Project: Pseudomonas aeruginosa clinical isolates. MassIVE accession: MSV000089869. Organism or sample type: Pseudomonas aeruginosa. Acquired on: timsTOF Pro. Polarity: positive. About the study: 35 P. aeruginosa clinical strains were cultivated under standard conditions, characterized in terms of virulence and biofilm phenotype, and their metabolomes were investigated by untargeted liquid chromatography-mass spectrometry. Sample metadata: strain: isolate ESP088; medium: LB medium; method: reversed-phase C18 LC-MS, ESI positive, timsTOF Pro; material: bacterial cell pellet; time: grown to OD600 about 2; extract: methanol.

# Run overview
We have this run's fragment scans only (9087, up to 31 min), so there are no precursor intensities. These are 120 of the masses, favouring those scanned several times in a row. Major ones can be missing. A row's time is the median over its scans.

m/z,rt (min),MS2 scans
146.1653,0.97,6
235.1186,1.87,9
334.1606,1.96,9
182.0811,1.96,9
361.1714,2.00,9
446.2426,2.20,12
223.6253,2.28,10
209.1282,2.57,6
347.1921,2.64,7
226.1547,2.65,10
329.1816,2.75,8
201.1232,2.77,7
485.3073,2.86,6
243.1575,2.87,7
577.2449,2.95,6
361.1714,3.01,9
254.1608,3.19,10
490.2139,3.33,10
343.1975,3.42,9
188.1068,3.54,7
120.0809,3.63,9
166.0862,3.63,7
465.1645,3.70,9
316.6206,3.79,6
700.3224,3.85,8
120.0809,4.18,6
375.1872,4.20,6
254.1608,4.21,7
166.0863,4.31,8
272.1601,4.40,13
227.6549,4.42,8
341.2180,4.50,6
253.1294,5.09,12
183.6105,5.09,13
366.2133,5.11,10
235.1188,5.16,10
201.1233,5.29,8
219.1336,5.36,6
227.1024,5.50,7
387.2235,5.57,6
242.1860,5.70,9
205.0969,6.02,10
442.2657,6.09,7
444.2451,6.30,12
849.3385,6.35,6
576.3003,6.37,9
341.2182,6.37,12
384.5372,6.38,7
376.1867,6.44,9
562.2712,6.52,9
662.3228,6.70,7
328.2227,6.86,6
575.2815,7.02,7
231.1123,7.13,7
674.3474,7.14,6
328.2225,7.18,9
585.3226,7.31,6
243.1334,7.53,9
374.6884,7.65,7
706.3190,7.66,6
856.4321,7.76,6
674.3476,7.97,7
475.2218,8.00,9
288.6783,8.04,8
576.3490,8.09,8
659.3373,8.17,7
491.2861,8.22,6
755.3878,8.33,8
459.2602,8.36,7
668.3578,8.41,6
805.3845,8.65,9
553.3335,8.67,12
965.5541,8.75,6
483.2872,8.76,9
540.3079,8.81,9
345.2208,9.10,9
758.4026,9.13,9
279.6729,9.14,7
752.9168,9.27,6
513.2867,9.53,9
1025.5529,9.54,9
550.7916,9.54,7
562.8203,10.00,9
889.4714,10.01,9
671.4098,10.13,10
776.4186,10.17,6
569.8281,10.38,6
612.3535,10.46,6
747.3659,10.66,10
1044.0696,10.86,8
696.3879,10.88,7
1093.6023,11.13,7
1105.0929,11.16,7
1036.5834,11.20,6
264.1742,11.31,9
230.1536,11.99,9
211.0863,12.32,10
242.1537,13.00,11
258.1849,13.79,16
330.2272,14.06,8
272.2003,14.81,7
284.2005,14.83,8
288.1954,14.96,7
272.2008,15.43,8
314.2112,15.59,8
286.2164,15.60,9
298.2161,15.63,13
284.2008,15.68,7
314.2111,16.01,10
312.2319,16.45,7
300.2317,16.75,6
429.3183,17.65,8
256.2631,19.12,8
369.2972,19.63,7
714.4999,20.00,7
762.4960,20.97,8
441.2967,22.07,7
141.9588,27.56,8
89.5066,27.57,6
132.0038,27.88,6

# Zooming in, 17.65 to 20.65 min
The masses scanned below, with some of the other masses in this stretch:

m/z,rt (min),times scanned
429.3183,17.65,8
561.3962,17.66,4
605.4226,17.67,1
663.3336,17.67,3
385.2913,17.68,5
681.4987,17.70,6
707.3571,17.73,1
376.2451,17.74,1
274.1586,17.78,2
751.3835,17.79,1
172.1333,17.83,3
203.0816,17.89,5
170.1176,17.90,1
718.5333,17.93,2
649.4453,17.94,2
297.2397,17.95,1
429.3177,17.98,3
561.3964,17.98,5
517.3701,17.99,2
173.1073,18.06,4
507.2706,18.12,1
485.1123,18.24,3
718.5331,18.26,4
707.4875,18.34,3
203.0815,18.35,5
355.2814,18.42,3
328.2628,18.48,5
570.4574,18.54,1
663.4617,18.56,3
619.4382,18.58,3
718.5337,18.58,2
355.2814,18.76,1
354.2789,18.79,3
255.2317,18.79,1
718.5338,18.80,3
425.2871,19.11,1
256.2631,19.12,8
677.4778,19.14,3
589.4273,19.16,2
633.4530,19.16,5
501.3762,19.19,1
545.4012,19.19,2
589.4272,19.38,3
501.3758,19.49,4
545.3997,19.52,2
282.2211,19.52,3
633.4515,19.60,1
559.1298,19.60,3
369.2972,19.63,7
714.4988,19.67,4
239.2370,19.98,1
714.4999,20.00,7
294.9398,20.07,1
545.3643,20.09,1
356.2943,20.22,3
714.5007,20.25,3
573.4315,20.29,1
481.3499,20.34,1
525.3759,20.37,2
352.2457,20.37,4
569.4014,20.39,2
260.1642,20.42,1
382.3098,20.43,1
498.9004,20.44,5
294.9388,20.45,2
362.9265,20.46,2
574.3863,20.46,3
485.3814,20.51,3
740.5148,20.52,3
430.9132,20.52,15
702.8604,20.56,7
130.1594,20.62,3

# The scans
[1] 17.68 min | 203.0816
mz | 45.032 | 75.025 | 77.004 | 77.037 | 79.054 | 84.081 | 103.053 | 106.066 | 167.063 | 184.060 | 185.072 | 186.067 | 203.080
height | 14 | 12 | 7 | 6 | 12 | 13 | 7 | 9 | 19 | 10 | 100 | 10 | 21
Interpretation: Assigned ions: 185.072 C11H9N2O+, 79.054 C6H7+. Likely formula C11H10N2O2 ([M+H]+, ion C11H11N2O2+).
Candidates for C11H10N2O2 [M+H]+, with the chance of each:
0.43 Vasicinone, O=c1c2ccccc2nc2n1CCC2O
0.57 not listed

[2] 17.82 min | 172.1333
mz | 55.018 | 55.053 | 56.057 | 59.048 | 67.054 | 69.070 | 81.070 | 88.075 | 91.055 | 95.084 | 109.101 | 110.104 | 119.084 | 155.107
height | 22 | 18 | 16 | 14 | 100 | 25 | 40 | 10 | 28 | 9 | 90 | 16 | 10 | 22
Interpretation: The ion is C9H18NO2+.

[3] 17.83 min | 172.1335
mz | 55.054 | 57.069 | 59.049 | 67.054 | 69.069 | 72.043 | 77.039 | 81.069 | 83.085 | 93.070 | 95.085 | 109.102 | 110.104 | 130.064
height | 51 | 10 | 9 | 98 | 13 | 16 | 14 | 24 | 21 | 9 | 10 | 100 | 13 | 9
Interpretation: Fragments: 109.102 C8H13+, 67.054 C5H7+. The ion is C9H18NO2+.

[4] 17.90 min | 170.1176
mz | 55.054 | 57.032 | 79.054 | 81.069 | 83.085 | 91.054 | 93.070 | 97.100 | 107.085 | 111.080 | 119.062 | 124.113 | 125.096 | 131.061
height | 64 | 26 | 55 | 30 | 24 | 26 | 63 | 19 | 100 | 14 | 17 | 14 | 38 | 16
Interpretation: The ion is C9H16NO2+.

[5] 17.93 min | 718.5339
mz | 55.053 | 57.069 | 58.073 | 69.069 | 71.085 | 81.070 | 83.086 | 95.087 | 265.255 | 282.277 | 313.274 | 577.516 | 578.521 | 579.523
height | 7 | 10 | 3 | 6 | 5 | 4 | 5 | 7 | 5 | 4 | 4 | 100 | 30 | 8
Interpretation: Assigned ions: 57.069 C4H9+, 55.053 C4H7+. [M+H]+ of PE 34:1, C39H76NO8P (rule-based lipid annotation).

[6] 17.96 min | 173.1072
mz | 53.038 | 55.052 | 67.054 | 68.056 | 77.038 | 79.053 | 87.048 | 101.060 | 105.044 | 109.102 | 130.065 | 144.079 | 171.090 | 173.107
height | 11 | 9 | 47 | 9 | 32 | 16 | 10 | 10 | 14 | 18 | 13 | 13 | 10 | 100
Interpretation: The ion is C11H13N2+.

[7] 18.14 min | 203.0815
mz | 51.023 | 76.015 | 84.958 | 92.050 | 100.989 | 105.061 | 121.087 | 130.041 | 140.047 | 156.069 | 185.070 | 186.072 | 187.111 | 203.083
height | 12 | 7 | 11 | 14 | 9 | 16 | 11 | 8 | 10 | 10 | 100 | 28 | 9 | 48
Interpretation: Likely formula C11H10N2O2 ([M+H]+, ion C11H11N2O2+).
Candidates for C11H10N2O2 [M+H]+, with the chance of each:
0.43 Vasicinone, O=c1c2ccccc2nc2n1CCC2O
0.57 not listed

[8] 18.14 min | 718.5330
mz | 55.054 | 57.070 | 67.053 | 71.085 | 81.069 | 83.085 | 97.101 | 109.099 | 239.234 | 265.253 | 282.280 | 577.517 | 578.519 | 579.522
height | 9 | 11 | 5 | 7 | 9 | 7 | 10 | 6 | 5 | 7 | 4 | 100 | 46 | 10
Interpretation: [M+H]+ of PE 34:1, C39H76NO8P (rule-based lipid annotation). Only the total of carbons and double bonds is known.

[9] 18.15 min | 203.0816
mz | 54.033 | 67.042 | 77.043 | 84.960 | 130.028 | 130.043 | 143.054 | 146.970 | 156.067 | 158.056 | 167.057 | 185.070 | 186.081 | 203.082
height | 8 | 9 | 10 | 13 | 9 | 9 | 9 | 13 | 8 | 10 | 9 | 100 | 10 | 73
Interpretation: Likely formula C11H10N2O2 ([M+H]+, ion C11H11N2O2+).
Candidates for C11H10N2O2 [M+H]+, with the chance of each:
0.43 Vasicinone, O=c1c2ccccc2nc2n1CCC2O
0.57 not listed

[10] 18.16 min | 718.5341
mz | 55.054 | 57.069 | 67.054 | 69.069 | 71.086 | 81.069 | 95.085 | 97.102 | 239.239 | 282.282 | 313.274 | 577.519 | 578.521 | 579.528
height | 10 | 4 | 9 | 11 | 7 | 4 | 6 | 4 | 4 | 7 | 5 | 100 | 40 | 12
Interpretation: Level 3: PE 34:1 | C39H76NO8P | [M+H]+. Only the total of carbons and double bonds is known.

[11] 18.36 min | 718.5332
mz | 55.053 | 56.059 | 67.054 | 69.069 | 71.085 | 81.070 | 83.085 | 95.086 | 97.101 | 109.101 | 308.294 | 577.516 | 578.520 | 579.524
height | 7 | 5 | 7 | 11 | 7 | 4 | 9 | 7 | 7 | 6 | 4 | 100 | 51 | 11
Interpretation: Level 3: PE 34:1 | C39H76NO8P | [M+H]+. Sum composition; the individual chains are not resolved.

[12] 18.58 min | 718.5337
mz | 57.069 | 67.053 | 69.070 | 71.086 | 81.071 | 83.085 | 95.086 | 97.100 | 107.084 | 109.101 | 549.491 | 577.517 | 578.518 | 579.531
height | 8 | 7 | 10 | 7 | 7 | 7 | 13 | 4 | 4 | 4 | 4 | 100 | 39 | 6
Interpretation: PE 34:1, C39H76NO8P, [M+H]+; phosphatidylethanolamine by its class-specific fragments. Only the total of carbons and double bonds is known.

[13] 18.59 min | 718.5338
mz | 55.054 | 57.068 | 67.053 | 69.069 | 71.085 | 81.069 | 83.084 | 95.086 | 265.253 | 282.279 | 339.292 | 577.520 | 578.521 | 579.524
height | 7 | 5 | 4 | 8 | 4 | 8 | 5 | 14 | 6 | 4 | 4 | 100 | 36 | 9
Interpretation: PE 34:1, C39H76NO8P, [M+H]+; phosphatidylethanolamine by its class-specific fragments.

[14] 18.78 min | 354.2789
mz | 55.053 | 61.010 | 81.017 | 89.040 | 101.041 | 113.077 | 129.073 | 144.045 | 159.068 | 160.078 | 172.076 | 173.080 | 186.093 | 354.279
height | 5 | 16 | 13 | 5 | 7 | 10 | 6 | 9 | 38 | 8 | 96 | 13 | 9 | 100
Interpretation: Assigned product ions: 172.076 C11H10NO+, 144.045 C9H6NO+. Likely formula C24H35NO ([M+H]+, ion C24H36NO+). Class: Quinolines and derivatives.
Candidates for C24H35NO [M+H]+, with the chance of each:
0.14 CCCCCCCCC=CCCCCCc1cc(=O)c2ccccc2[nH]1 (in silico)
0.86 not listed

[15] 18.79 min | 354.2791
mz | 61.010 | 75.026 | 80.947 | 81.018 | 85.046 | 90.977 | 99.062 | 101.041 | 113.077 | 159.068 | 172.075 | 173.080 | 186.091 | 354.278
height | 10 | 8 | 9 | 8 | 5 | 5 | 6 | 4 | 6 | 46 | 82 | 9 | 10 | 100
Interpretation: Peaks explained: 186.091 C12H12NO+, 172.075 C11H10NO+. Likely formula C24H35NO ([M+H]+, ion C24H36NO+). Class: Quinolines and derivatives.
Candidates for C24H35NO [M+H]+, with the chance of each:
0.14 CCCCCCCCC=CCCCCCc1cc(=O)c2ccccc2[nH]1 (in silico)
0.86 not listed

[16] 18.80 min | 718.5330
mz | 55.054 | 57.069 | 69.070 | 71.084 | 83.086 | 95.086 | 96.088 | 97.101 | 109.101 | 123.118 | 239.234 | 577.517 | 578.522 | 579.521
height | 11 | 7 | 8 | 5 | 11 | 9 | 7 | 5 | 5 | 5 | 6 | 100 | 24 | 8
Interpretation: [M+H]+ of PE 34:1, C39H76NO8P (rule-based lipid annotation). Sum composition; the individual chains are not resolved.

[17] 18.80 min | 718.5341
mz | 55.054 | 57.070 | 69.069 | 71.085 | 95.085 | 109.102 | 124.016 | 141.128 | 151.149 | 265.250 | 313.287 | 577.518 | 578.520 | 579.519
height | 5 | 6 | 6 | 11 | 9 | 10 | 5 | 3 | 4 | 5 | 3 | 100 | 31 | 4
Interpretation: PE 34:1, C39H76NO8P, [M+H]+; phosphatidylethanolamine by its class-specific fragments.

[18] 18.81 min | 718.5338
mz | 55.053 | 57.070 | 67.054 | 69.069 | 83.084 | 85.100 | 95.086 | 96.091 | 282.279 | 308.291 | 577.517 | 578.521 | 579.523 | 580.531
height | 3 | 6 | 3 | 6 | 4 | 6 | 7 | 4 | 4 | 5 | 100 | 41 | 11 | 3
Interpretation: phosphatidylethanolamine; PE 34:1; C39H76NO8P; [M+H]+.

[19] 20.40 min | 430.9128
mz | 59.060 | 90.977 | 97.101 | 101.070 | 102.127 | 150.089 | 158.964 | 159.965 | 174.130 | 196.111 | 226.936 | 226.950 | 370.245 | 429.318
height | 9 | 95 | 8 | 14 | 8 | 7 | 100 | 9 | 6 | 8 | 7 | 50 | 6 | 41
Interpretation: Reads as salt cluster ion.

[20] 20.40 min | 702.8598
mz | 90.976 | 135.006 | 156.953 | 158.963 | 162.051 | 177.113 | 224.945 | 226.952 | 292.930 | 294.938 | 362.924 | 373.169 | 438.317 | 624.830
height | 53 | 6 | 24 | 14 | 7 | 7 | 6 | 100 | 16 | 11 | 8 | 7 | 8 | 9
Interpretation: Reads as salt cluster ion. A better scan would help confirm this.

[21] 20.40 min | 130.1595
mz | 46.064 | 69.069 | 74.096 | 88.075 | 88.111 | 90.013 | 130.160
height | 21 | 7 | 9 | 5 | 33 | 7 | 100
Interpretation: Tentative composition C8H20N+. Class: Organonitrogen compounds. A better scan would help confirm this.

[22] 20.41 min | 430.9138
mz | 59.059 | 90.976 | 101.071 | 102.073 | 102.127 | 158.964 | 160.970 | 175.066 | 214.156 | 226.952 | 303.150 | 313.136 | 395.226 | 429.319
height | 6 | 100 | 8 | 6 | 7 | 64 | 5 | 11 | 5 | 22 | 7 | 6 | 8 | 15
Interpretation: Reads as salt cluster ion.

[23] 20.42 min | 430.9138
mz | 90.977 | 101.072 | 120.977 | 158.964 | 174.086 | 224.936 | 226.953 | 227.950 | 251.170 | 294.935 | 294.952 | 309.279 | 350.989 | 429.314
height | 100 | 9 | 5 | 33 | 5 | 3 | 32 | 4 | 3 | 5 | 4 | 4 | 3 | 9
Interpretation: Reads as salt cluster ion.

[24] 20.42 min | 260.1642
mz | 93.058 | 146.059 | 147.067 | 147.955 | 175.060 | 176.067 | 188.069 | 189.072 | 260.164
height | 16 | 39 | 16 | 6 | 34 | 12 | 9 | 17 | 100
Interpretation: [M+H]+ of C16H21NO2; best candidate, uncertain: 2-heptyl-3-hydroxy-4(1H)-Quinolone, CCCCCCCc1nc2ccccc2c(O)c1O.

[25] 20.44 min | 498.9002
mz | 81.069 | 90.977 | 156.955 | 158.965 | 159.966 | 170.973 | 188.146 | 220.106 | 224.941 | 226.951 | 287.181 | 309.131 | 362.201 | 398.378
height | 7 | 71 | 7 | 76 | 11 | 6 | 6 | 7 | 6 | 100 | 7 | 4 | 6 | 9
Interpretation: Reads as salt cluster ion.

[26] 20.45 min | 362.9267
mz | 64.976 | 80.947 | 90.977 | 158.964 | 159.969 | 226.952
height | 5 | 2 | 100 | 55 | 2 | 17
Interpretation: Reads as salt cluster ion.

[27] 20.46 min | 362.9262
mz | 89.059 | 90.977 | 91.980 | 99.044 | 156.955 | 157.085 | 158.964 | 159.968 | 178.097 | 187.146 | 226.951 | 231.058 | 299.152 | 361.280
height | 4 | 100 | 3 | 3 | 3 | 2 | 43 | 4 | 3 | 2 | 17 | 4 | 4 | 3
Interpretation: Reads as salt cluster ion.

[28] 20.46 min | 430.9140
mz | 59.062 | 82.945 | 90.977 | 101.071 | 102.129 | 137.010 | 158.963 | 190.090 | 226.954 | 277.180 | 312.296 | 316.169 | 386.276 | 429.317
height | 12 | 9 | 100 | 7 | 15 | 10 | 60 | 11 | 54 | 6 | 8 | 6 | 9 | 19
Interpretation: Reads as salt cluster ion.

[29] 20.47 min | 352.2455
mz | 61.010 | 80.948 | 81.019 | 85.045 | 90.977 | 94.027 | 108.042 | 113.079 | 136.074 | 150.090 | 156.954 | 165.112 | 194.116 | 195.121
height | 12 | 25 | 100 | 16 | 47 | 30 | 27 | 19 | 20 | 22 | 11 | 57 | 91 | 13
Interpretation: Likely formula C18H35NO4 ([M+Na]+, ion C18H35NNaO4+). A better scan would help confirm this.
Candidates for C18H35NO4 [M+Na]+, with the chance of each:
0.11 CCCCCCCCC1OOC(CCCCCCCC(N)=O)O1 (in silico)
0.89 not listed

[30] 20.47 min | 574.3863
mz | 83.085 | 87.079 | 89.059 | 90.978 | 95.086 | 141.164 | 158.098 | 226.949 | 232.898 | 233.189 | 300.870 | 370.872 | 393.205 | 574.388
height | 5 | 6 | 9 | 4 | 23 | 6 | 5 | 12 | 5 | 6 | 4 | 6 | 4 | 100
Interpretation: By mass alone: 141.164 C10H21+, 95.086 C7H11+, 83.085 C6H11+.

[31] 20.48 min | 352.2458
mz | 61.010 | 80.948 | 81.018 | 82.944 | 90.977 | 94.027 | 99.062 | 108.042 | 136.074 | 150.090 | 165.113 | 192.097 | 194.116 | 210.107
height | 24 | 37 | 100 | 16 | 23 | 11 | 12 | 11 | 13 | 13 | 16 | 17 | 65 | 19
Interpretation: Tentative composition C18H35NNaO4+.

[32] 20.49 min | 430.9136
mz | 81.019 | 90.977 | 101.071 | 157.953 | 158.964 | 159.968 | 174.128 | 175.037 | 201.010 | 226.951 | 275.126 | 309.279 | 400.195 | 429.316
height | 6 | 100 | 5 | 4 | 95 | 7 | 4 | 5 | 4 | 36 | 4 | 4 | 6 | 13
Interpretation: Reads as salt cluster ion.

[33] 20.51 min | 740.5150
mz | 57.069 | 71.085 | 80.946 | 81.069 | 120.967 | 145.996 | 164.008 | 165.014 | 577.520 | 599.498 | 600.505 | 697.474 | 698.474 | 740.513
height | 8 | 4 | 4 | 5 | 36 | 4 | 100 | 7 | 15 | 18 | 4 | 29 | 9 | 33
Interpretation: Tentative composition C39H76NNaO8P+. Another ion of the same compound would help confirm this.

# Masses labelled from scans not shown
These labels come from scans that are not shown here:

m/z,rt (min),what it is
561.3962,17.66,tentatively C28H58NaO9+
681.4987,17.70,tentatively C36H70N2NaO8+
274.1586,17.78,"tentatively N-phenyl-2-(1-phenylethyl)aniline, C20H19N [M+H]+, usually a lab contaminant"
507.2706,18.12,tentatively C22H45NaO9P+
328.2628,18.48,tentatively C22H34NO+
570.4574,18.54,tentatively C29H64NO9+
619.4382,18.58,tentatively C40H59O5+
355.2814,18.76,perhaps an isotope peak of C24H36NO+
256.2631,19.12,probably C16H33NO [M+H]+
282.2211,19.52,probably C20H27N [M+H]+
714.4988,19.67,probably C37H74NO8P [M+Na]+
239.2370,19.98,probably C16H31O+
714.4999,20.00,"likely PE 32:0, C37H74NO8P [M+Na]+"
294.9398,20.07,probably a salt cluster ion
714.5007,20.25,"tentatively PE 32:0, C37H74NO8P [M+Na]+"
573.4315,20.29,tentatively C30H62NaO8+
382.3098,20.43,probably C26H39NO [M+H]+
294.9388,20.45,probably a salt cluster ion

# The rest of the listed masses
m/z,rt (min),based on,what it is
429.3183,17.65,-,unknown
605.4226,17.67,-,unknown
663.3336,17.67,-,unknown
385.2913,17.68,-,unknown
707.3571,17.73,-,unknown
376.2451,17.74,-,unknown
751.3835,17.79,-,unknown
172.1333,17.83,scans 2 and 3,C9H18NO2+
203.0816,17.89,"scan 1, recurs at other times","probably C11H10N2O2 [M+H]+ (perhaps background, or a peak's tail)"
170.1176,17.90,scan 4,C9H16NO2+
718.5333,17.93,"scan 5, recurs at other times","PE 34:1, C39H76NO8P [M+H]+ (perhaps background, or a peak's tail)"
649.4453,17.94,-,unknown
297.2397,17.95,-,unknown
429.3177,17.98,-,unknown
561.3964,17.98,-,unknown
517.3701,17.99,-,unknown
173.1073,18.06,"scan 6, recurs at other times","C11H13N2+ (perhaps background, or a peak's tail)"
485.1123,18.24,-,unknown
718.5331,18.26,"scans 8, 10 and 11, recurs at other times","PE 34:1, C39H76NO8P [M+H]+ (perhaps background, or a peak's tail)"
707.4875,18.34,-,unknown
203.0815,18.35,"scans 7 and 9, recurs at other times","probably C11H10N2O2 [M+H]+ (perhaps background, or a peak's tail)"
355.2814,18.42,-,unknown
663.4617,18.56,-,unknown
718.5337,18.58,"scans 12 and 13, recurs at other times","PE 34:1, C39H76NO8P [M+H]+ (perhaps background, or a peak's tail)"
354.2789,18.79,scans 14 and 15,probably C24H35NO [M+H]+
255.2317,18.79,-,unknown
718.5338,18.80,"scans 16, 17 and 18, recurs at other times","PE 34:1, C39H76NO8P [M+H]+ (perhaps background, or a peak's tail)"
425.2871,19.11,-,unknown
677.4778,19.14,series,"probably an ethoxylated polymer, in a series with steps of C2H4O"
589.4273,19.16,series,"probably an ethoxylated polymer, in a series with steps of C2H4O"
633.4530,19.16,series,"probably an ethoxylated polymer, in a series with steps of C2H4O"
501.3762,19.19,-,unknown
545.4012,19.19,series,"probably an ethoxylated polymer, in a series with steps of C2H4O"
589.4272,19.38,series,"probably an ethoxylated polymer, in a series with steps of C2H4O"
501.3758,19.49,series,"probably an ethoxylated polymer, in a series with steps of C2H4O"
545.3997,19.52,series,"probably an ethoxylated polymer, in a series with steps of C2H4O"
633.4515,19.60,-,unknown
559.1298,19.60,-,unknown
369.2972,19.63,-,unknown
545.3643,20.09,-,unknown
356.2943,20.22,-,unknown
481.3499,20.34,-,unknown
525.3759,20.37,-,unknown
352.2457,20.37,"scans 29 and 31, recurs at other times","probably C18H35NO4 [M+Na]+ (perhaps background, or a peak's tail)"
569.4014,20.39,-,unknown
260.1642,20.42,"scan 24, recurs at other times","tentatively 2-heptyl-3-hydroxy-4(1H)-Quinolone, C16H21NO2 [M+H]+ (perhaps background, or a peak's tail)"
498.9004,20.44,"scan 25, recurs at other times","probably a salt cluster ion (perhaps background, or a peak's tail)"
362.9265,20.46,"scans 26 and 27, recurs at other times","probably a salt cluster ion (perhaps background, or a peak's tail)"
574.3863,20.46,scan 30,unknown
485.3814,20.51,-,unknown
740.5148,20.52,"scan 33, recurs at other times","tentatively C39H76NNaO8P+ (perhaps background, or a peak's tail)"
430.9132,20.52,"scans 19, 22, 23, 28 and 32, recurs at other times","probably a salt cluster ion (perhaps background, or a peak's tail)"
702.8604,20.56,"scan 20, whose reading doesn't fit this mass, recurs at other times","unknown (perhaps background, or a peak's tail)"
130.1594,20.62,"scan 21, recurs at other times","tentatively C8H20N+ (perhaps background, or a peak's tail)"